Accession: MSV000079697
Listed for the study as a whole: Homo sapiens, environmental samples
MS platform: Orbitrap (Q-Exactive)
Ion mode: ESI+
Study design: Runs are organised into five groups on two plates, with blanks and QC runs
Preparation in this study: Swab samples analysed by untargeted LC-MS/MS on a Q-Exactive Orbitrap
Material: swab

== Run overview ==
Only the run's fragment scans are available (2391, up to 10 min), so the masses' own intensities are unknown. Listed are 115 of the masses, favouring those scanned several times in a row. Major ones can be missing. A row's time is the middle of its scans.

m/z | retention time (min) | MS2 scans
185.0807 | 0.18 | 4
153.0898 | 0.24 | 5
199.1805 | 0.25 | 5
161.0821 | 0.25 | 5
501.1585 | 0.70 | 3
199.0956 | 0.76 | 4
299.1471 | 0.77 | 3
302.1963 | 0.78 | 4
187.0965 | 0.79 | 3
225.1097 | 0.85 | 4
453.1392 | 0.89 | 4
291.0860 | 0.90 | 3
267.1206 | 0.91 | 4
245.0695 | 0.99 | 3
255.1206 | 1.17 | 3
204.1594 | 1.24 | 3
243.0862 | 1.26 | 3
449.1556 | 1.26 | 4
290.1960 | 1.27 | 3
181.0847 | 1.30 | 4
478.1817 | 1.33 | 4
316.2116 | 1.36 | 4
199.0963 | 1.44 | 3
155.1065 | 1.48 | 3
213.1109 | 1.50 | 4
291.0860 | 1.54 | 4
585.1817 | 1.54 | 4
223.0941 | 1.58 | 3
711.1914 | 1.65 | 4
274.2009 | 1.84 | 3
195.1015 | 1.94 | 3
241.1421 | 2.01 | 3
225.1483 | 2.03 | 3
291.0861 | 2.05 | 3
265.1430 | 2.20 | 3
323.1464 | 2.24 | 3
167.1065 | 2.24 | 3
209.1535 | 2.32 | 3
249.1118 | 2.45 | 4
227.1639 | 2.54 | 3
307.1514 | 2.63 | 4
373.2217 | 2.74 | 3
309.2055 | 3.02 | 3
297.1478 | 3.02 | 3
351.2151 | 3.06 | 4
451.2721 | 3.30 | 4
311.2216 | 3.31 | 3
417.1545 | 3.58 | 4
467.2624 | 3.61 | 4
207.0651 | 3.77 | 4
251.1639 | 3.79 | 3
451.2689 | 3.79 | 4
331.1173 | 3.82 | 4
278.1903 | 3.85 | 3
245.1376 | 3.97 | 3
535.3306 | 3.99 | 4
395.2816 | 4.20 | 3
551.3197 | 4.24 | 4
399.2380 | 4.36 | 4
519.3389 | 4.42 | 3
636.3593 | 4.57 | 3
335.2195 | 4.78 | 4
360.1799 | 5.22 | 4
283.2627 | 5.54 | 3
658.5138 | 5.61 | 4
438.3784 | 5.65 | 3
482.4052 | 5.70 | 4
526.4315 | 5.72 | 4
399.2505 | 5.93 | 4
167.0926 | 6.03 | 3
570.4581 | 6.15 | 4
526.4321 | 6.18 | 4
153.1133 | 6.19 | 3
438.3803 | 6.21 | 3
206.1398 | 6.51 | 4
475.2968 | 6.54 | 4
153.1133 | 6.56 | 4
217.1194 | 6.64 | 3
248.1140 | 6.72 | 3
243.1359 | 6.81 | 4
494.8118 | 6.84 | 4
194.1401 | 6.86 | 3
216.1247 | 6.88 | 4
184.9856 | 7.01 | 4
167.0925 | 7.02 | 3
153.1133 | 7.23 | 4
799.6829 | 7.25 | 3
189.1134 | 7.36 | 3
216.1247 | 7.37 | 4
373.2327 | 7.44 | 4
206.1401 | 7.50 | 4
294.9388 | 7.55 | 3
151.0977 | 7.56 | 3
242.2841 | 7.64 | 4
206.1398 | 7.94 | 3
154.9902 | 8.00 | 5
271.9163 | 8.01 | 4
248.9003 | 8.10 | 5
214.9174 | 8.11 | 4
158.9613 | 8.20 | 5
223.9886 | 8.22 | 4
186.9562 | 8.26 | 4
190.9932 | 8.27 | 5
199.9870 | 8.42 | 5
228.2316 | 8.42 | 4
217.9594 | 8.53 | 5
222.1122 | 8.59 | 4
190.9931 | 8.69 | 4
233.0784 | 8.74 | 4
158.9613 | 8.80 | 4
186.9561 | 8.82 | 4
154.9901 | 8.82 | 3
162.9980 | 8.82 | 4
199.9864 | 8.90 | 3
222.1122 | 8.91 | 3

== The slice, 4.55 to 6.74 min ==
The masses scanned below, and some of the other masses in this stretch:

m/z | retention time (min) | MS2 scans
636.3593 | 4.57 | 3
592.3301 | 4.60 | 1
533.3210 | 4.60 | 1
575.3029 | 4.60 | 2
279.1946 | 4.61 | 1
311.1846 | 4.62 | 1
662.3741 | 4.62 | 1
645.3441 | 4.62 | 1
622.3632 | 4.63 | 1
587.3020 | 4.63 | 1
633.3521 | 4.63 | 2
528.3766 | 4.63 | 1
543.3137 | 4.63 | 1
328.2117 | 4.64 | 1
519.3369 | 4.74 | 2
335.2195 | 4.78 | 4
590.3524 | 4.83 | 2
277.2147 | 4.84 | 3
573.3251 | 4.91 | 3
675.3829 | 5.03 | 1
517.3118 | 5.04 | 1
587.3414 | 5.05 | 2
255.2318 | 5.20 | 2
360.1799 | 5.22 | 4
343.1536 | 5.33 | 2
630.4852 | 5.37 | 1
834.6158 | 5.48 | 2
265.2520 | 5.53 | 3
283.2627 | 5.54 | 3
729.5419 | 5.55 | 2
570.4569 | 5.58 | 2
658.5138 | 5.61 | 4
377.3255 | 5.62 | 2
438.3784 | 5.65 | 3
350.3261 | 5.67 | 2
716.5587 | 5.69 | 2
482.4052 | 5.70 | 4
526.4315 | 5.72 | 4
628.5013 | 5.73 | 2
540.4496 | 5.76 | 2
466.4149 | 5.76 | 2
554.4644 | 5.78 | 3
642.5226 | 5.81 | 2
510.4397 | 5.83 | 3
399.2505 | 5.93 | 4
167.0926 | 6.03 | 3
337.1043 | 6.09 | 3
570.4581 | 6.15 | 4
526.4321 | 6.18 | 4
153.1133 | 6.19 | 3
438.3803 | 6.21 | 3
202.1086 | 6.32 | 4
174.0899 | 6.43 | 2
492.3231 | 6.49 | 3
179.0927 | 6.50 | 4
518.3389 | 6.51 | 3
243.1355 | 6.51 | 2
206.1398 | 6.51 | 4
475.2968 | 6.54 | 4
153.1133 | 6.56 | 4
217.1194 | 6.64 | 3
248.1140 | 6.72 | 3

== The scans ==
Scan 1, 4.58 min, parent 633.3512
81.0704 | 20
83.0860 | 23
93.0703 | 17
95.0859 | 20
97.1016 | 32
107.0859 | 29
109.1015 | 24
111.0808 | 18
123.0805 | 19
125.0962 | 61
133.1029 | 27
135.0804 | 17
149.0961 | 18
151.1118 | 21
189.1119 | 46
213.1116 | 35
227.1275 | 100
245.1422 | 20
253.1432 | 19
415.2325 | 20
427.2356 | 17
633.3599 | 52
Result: Small ions: 151.1118 C10H15O+, 111.0808 C7H11O+, 109.1015 C8H13+, 107.0859 C8H11+, 97.1016 C7H13+, 95.0859 C7H11+, 93.0703 C7H9+, 83.0860 C6H11+. No confident formula. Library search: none.

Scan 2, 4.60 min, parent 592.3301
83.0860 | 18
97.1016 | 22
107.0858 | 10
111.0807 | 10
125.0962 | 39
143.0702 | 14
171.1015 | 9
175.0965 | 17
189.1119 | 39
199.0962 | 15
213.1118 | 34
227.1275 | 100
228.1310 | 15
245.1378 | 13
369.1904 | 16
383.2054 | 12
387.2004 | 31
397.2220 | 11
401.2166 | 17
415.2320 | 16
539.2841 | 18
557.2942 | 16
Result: Best ion formula, uncertain: C28H50NO12+.
Peak assignments:
m/z 83.0860 C6H11+
m/z 97.1016 C7H13+
m/z 107.0858 C8H11+
m/z 111.0807 C7H11O+
m/z 143.0702 C7H11O3+
m/z 171.1015 C9H15O3+
m/z 175.0965 C8H15O4+
m/z 189.1119 C9H17O4+
m/z 199.0962 C10H15O4+
m/z 213.1118 C11H17O4+
m/z 227.1275 C12H19O4+
m/z 245.1378 C12H21O5+
m/z 369.1904 C19H29O7+
m/z 383.2054 C20H31O7+
m/z 387.2004 C19H31O8+
m/z 397.2220 C21H33O7+
m/z 401.2166 C20H33O8+
m/z 415.2320 C21H35O8+
m/z 539.2841 C28H43O10+ (loss of 2 H2O + NH3)
m/z 557.2942 C28H45O11+ (loss of H2O + NH3)

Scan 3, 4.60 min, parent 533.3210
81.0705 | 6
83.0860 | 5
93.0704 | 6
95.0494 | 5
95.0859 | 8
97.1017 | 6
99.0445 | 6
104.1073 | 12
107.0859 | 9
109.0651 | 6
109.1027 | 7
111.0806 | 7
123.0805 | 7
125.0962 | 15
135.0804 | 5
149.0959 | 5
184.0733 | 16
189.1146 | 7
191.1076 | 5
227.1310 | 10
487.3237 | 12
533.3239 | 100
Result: Small ions: 111.0806 C7H11O+, 109.0651 C7H9O+, 107.0859 C8H11+, 104.1073 C5H14NO+, 99.0445 C5H7O2+, 97.1017 C7H13+, 95.0859 C7H11+, 95.0494 C6H7O+, 83.0860 C6H11+. Possible markers: 104.1073 (choline). Ranked ion formulas (unconfirmed): C29H45N2O7+ 0.15. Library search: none.

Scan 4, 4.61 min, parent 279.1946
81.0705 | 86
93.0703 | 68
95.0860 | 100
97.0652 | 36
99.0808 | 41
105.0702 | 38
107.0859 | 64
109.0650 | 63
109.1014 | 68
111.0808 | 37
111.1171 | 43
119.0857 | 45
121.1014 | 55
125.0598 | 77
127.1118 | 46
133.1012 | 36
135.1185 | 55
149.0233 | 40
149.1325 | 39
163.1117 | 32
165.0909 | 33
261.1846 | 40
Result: Neutral losses: H2O to 261.1846. Small ions: 163.1117 C11H15O+, 149.1325 C11H17+, 127.1118 C8H15O+, 125.0598 C7H9O2+, 119.0857 C9H11+, 111.1171 C8H15+, 111.0808 C7H11O+, 109.1014 C8H13+, 109.0650 C7H9O+, 107.0859 C8H11+, 105.0702 C8H9+, 99.0808 C6H11O+, 97.0652 C6H9O+, 95.0860 C7H11+, 93.0703 C7H9+. No confident formula. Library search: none.

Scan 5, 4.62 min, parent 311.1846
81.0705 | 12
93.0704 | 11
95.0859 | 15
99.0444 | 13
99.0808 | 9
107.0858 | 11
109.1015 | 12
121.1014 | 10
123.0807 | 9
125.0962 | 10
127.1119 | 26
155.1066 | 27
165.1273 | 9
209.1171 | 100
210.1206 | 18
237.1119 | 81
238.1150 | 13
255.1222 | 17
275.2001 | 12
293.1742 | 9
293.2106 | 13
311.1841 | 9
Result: Ion C17H27O5+, likely [M+H]+ of C17H26O5; structure open. Estimated probability 0.87.
Peak assignments:
m/z 81.0705 C6H9+
m/z 93.0704 C7H9+
m/z 95.0859 C7H11+
m/z 99.0444 C5H7O2+
m/z 99.0808 C6H11O+
m/z 107.0858 C8H11+
m/z 109.1015 C8H13+
m/z 127.1119 C8H15O+
m/z 155.1066 C9H15O2+
m/z 165.1273 C11H17O+
m/z 209.1171 C12H17O3+
m/z 237.1119 C13H17O4+ (loss of C4H10O)
m/z 255.1222 C13H19O5+ (loss of C4H8)
m/z 293.1742 C17H25O4+ (loss of H2O)
m/z 311.1841 C17H27O5+ (precursor)

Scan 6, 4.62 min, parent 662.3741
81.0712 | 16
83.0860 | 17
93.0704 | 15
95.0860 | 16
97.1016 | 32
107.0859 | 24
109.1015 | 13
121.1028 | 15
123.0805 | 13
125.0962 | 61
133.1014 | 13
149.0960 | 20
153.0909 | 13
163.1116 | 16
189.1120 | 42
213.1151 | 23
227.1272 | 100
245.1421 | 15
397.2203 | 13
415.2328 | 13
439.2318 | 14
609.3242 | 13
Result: Best ion formula, uncertain: C32H56NO13+. A better scan would help confirm this. Estimated probability 0.75.
Peak assignments:
m/z 83.0860 C6H11+
m/z 93.0704 C7H9+
m/z 95.0860 C7H11+
m/z 97.1016 C7H13+
m/z 107.0859 C8H11+
m/z 109.1015 C8H13+
m/z 163.1116 C11H15O+
m/z 189.1120 C9H17O4+
m/z 213.1151 C14H15NO+•
m/z 227.1272 C12H19O4+
m/z 415.2328 C21H35O8+
m/z 439.2318 C23H35O8+

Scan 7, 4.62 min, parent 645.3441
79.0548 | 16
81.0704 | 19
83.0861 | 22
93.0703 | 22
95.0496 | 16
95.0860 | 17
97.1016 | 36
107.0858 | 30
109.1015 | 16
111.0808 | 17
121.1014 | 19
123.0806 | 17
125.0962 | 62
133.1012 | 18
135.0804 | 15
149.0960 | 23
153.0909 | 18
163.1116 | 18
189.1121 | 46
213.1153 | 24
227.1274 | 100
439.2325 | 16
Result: Small ions: 163.1116 C11H15O+, 111.0808 C7H11O+, 109.1015 C8H13+, 107.0858 C8H11+, 97.1016 C7H13+, 95.0860 C7H11+, 95.0496 C6H7O+, 93.0703 C7H9+, 83.0861 C6H11+, 81.0704 C6H9+. No confident formula. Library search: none.

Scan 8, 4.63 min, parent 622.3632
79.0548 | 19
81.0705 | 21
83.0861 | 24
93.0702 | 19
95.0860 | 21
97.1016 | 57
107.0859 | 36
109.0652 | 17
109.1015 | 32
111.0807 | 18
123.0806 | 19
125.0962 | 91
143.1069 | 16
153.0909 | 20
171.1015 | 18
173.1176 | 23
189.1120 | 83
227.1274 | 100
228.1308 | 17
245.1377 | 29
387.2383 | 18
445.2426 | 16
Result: Small ions: 173.1176 C9H17O3+, 171.1015 C9H15O3+, 143.1069 C8H15O2+, 111.0807 C7H11O+, 109.1015 C8H13+, 109.0652 C7H9O+, 107.0859 C8H11+, 97.1016 C7H13+, 95.0860 C7H11+, 93.0702 C7H9+. No confident formula. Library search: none.

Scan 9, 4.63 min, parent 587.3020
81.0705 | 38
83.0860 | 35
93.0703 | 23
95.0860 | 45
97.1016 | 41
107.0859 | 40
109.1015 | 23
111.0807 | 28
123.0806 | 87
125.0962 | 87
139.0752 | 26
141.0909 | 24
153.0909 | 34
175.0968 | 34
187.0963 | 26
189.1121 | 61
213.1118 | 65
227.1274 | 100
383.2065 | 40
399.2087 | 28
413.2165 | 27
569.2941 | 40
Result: Small ions: 141.0909 C8H13O2+, 111.0807 C7H11O+, 109.1015 C8H13+, 107.0859 C8H11+, 97.1016 C7H13+, 95.0860 C7H11+, 93.0703 C7H9+, 83.0860 C6H11+. Ranked ion formulas (unconfirmed): C27H48NaO12+ 0.15. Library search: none.

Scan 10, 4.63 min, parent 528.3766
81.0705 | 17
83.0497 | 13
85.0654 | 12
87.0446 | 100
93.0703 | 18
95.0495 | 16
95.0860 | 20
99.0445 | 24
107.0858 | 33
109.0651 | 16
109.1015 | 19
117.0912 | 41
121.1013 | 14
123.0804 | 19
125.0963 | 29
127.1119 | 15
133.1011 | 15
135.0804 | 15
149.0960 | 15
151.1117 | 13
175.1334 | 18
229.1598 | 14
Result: Small ions: 151.1117 C10H15O+, 127.1119 C8H15O+, 117.0912 C6H13O2+, 109.1015 C8H13+, 109.0651 C7H9O+, 107.0858 C8H11+, 99.0445 C5H7O2+, 95.0860 C7H11+, 95.0495 C6H7O+, 93.0703 C7H9+, 87.0446 C4H7O2+, 83.0497 C5H7O+. No confident formula. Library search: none.

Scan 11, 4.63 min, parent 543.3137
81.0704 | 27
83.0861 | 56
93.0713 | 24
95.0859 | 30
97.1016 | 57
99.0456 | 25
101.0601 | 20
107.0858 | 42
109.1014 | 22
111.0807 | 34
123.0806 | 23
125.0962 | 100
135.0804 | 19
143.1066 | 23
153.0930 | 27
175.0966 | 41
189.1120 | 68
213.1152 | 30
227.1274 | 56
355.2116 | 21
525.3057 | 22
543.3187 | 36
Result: Best ion formula, uncertain: C28H47O10+. Estimated probability 0.88.
Peak assignments:
m/z 81.0704 C6H9+
m/z 83.0861 C6H11+
m/z 95.0859 C7H11+
m/z 97.1016 C7H13+
m/z 101.0601 C5H9O2+
m/z 107.0858 C8H11+
m/z 109.1014 C8H13+
m/z 111.0807 C7H11O+
m/z 143.1066 C8H15O2+
m/z 175.0966 C8H15O4+
m/z 189.1120 C9H17O4+
m/z 227.1274 C12H19O4+
m/z 355.2116 C19H31O6+
m/z 525.3057 C28H45O9+ (loss of H2O)
m/z 543.3187 C28H47O10+ (precursor)

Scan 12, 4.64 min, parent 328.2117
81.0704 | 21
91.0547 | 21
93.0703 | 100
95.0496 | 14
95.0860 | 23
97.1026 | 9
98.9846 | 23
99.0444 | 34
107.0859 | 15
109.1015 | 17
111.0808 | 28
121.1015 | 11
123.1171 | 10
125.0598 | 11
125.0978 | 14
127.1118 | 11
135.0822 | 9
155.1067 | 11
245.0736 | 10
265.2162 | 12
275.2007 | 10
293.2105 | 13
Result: Best ion formula, uncertain: C17H30NO5+. This ion alone may not settle the call. Estimated probability 0.79.
Peak assignments:
m/z 81.0704 C6H9+
m/z 91.0547 C7H7+
m/z 93.0703 C7H9+
m/z 95.0496 C6H7O+
m/z 95.0860 C7H11+
m/z 99.0444 C5H7O2+
m/z 107.0859 C8H11+
m/z 109.1015 C8H13+
m/z 111.0808 C7H11O+
m/z 123.1171 C9H15+
m/z 125.0598 C7H9O2+
m/z 127.1118 C8H15O+
m/z 155.1067 C9H15O2+

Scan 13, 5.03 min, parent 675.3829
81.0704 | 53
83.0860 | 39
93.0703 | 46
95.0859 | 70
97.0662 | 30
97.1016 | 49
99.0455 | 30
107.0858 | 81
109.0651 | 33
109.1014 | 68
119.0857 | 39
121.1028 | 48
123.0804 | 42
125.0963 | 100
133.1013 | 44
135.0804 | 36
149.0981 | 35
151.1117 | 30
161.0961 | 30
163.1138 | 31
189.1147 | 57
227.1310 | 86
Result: Small ions: 151.1117 C10H15O+, 119.0857 C9H11+, 109.1014 C8H13+, 109.0651 C7H9O+, 107.0858 C8H11+, 97.1016 C7H13+, 95.0859 C7H11+, 93.0703 C7H9+, 83.0860 C6H11+. No confident formula. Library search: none.

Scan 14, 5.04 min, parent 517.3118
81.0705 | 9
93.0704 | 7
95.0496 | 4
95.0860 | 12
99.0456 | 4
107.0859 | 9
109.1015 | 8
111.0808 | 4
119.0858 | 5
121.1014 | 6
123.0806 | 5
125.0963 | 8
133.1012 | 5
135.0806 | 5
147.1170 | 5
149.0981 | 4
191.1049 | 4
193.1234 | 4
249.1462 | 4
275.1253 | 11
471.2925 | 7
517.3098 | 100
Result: Small ions: 147.1170 C11H15+, 119.0858 C9H11+, 111.0808 C7H11O+, 109.1015 C8H13+, 107.0859 C8H11+, 95.0860 C7H11+, 95.0496 C6H7O+, 93.0704 C7H9+. No confident formula. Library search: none.

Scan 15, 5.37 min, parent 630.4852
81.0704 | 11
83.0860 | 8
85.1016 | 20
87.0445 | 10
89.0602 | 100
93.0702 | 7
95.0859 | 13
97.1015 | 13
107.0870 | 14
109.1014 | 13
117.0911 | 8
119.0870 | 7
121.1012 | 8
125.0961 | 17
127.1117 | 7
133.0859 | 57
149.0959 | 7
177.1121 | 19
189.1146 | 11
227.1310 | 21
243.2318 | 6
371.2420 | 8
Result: Small ions: 127.1117 C8H15O+, 117.0911 C6H13O2+, 109.1014 C8H13+, 97.1015 C7H13+, 95.0859 C7H11+, 93.0702 C7H9+, 89.0602 C4H9O2+, 87.0445 C4H7O2+, 85.1016 C6H13+, 83.0860 C6H11+, 81.0704 C6H9+. Possible markers: 89.0602 (polyethylene glycol unit). No confident formula. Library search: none.

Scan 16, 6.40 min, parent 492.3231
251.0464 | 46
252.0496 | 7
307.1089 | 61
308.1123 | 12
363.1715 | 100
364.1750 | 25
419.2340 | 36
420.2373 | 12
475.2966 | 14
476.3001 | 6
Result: [M+NH4]+ of C28H43O4P; best candidate, uncertain: bis(2,4-ditert-butylphenyl) hydrogen phosphate, CC(C)(C)c1ccc(OP(=O)(O)Oc2ccc(C(C)(C)C)cc2C(C)(C)C)c(C(C)(C)C)c1. Estimated probability 0.64. Likely class: Organic phosphoric acids and derivatives.
Structure candidates for C28H43O4P [M+NH4]+, most likely first:
bis(2,4-ditert-butylphenyl) hydrogen phosphate, CC(C)(C)c1ccc(OP(=O)(O)Oc2ccc(C(C)(C)C)cc2C(C)(C)C)c(C(C)(C)C)c1, p=0.64
bis(2,6-ditert-butylphenyl) hydrogen phosphate, CC(C)(C)c1cccc(C(C)(C)C)c1OP(=O)(O)Oc1c(C(C)(C)C)cccc1C(C)(C)C, p=0.04
bis(3,5-ditert-butylphenyl) hydrogen phosphate, CC(C)(C)c1cc(OP(=O)(O)Oc2cc(C(C)(C)C)cc(C(C)(C)C)c2)cc(C(C)(C)C)c1, p=0.03
none of these, p=0.29
Peak assignments:
m/z 251.0464 C12H12O4P+
m/z 307.1089 C16H20O4P+
m/z 363.1715 C20H28O4P+
m/z 419.2340 C24H36O4P+ (loss of C4H11N)
m/z 475.2966 C28H44O4P+ (loss of NH3)

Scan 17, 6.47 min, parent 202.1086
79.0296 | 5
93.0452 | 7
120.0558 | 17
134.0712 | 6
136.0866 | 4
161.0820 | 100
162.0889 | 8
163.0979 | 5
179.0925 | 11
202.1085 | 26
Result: The ion is C10H12N5+. Estimated probability 0.99.
Peak assignments:
m/z 79.0296 C4H3N2+
m/z 93.0452 C5H5N2+
m/z 120.0558 C6H6N3+ (loss of C4H6N2)
m/z 134.0712 C7H8N3+ (loss of C3H4N2)
m/z 136.0866 C7H10N3+ (loss of C3H2N2)
m/z 161.0820 C8H9N4+ (loss of C2H3N)
m/z 163.0979 C8H11N4+ (loss of C2HN)
m/z 202.1085 C10H12N5+ (precursor)

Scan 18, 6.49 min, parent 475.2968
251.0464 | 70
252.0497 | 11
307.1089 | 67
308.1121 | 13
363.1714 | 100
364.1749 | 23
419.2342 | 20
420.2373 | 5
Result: Elutes with scan 16, and the two masses fit one molecule, C28H43O4P, as [M+NH4]+ there and [M+H]+ here. The ion is then C28H44O4P+.
Peak assignments:
m/z 251.0464 C12H12O4P+
m/z 307.1089 C16H20O4P+
m/z 363.1714 C20H28O4P+
m/z 419.2342 C24H36O4P+ (loss of C4H8)

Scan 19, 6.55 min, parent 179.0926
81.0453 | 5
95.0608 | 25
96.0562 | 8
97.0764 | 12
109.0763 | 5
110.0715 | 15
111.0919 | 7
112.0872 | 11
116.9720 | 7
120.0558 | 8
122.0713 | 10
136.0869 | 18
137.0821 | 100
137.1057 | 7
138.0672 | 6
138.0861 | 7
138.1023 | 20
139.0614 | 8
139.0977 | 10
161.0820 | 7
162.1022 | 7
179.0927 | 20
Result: The ion is C8H11N4O+. Estimated probability 0.96.
Peak assignments:
m/z 81.0453 C4H5N2+ (loss of C4H6N2O)
m/z 95.0608 C5H7N2+ (loss of C3H4N2O)
m/z 96.0562 C4H6N3+ (loss of C4H5NO)
m/z 97.0764 C5H9N2+ (loss of C3H2N2O)
m/z 109.0763 C6H9N2+ (loss of C2H2N2O)
m/z 110.0715 C5H8N3+ (loss of C3H3NO)
m/z 111.0919 C6H11N2+ (loss of C2N2O)
m/z 112.0872 C5H10N3+ (loss of C3HNO)
m/z 120.0558 C6H6N3+ (loss of C2H5NO)
m/z 122.0713 C6H8N3+ (loss of C2H3NO)
m/z 136.0869 C7H10N3+ (loss of HNCO)
m/z 137.0821 C6H9N4+ (loss of C2H2O)
m/z 139.0614 C5H7N4O+ (loss of C3H4)
m/z 161.0820 C8H9N4+ (loss of H2O)
m/z 179.0927 C8H11N4O+ (precursor)

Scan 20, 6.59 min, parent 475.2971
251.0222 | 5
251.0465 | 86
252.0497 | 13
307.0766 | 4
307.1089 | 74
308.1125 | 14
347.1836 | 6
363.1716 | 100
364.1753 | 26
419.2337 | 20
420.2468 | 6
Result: Elutes with scan 16, and together they fit one molecule, C28H43O4P, as [M+NH4]+ there and [M+H]+ here. So this ion is probably C28H44O4P+.
Peak assignments:
m/z 251.0465 C12H12O4P+
m/z 307.1089 C16H20O4P+
m/z 363.1716 C20H28O4P+
m/z 419.2337 C24H36O4P+ (loss of C4H8)

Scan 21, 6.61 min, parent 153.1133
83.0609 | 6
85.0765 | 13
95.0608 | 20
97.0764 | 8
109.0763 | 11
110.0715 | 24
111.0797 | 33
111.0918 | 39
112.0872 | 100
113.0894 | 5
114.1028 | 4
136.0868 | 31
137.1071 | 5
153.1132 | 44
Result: The ion is C7H13N4+. Estimated probability 1.00.
Peak assignments:
m/z 83.0609 C4H7N2+ (loss of C3H6N2)
m/z 85.0765 C4H9N2+ (loss of C3H4N2)
m/z 95.0608 C5H7N2+ (loss of C2H6N2)
m/z 97.0764 C5H9N2+ (loss of C2H4N2)
m/z 109.0763 C6H9N2+ (loss of CH4N2)
m/z 110.0715 C5H8N3+ (loss of C2H5N)
m/z 111.0918 C6H11N2+ (loss of CH2N2)
m/z 112.0872 C5H10N3+ (loss of C2H3N)
m/z 114.1028 C5H12N3+ (loss of C2HN)
m/z 136.0868 C7H10N3+ (loss of NH3)
m/z 153.1132 C7H13N4+ (precursor)

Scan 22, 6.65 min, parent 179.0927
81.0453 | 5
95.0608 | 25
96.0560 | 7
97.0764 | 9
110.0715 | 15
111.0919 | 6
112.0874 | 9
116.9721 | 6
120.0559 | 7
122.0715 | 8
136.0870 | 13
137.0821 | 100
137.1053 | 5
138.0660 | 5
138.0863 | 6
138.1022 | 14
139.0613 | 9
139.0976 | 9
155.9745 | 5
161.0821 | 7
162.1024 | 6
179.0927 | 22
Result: The ion is C8H11N4O+. Estimated probability 0.96.
Peak assignments:
m/z 81.0453 C4H5N2+ (loss of C4H6N2O)
m/z 95.0608 C5H7N2+ (loss of C3H4N2O)
m/z 96.0560 C4H6N3+ (loss of C4H5NO)
m/z 97.0764 C5H9N2+ (loss of C3H2N2O)
m/z 110.0715 C5H8N3+ (loss of C3H3NO)
m/z 111.0919 C6H11N2+ (loss of C2N2O)
m/z 112.0874 C5H10N3+ (loss of C3HNO)
m/z 120.0559 C6H6N3+ (loss of C2H5NO)
m/z 122.0715 C6H8N3+ (loss of C2H3NO)
m/z 136.0870 C7H10N3+ (loss of HNCO)
m/z 137.0821 C6H9N4+ (loss of C2H2O)
m/z 138.0660 C6H8N3O+ (loss of C2H3N)
m/z 139.0613 C5H7N4O+ (loss of C3H4)
m/z 161.0821 C8H9N4+ (loss of H2O)
m/z 179.0927 C8H11N4O+ (precursor)

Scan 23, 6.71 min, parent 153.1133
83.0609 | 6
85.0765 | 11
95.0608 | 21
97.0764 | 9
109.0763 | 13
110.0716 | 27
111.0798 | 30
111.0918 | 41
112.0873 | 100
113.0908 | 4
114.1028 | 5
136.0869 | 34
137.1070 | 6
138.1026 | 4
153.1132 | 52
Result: The ion is C7H13N4+. Estimated probability 1.00.
Peak assignments:
m/z 83.0609 C4H7N2+ (loss of C3H6N2)
m/z 85.0765 C4H9N2+ (loss of C3H4N2)
m/z 95.0608 C5H7N2+ (loss of C2H6N2)
m/z 97.0764 C5H9N2+ (loss of C2H4N2)
m/z 109.0763 C6H9N2+ (loss of CH4N2)
m/z 110.0716 C5H8N3+ (loss of C2H5N)
m/z 111.0918 C6H11N2+ (loss of CH2N2)
m/z 112.0873 C5H10N3+ (loss of C2H3N)
m/z 114.1028 C5H12N3+ (loss of C2HN)
m/z 136.0869 C7H10N3+ (loss of NH3)
m/z 153.1132 C7H13N4+ (precursor)

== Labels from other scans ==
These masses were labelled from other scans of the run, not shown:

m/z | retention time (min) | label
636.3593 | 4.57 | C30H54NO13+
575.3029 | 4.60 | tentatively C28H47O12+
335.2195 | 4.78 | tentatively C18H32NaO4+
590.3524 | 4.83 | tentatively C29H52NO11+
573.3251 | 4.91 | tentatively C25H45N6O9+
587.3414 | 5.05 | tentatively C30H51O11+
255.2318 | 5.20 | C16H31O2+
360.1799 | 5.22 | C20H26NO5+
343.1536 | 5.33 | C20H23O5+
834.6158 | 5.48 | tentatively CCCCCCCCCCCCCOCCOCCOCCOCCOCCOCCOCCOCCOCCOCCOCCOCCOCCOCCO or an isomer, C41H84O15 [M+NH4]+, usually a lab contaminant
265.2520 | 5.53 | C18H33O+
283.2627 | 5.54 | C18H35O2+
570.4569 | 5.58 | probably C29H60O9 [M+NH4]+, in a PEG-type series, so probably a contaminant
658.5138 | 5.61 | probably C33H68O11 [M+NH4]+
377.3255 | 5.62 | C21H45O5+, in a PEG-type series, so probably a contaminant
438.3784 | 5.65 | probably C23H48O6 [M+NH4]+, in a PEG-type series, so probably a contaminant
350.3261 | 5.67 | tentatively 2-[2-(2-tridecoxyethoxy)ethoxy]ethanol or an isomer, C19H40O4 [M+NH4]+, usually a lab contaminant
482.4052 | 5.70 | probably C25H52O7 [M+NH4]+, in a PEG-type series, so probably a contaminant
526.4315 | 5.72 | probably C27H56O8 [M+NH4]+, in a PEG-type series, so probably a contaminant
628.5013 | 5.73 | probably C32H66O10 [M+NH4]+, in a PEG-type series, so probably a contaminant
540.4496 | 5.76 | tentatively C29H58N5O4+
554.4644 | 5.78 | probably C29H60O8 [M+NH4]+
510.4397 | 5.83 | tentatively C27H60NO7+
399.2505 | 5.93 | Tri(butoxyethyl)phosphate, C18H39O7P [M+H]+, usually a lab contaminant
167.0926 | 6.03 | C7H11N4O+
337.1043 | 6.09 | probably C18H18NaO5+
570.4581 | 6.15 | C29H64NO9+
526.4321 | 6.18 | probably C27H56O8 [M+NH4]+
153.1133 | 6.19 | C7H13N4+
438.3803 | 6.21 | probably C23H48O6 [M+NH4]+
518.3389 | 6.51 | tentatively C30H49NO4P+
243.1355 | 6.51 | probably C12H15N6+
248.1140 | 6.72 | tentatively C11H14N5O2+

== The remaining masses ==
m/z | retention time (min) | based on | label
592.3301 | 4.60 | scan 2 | tentatively C28H50NO12+
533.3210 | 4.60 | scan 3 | unknown
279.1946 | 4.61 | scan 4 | unknown
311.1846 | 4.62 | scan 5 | probably C17H26O5 [M+H]+
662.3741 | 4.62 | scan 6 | tentatively C32H56NO13+
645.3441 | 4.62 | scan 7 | unknown
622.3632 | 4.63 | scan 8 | unknown
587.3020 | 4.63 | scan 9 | unknown
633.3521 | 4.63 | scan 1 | unknown
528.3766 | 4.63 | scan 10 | unknown
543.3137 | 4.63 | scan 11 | tentatively C28H47O10+
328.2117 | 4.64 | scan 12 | tentatively C17H30NO5+
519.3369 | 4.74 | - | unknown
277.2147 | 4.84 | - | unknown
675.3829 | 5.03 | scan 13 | unknown
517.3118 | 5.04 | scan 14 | unknown
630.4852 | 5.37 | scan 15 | unknown
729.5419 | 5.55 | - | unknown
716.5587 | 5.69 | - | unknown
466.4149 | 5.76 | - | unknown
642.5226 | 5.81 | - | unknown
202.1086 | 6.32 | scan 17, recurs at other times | C10H12N5+ (perhaps background, or a peak's tail)
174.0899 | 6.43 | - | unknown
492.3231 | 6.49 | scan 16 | tentatively bis(2,4-ditert-butylphenyl) hydrogen phosphate, C28H43O4P [M+NH4]+, usually a lab contaminant
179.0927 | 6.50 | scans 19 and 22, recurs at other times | C8H11N4O+ (perhaps background, or a peak's tail)
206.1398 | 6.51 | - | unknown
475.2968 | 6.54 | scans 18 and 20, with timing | probably [M+H]+ of the molecule that gives 492.3231 (C28H43O4P), usually a lab contaminant
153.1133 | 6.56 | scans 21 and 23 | C7H13N4+
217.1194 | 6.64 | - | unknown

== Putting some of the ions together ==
- At 6.49 min, 2 masses probably come from one molecule, tentatively bis(2,4-ditert-butylphenyl) hydrogen phosphate (C28H43O4P), usually a lab contaminant: 492.3231 [M+NH4]+ and 475.2968 [M+H]+.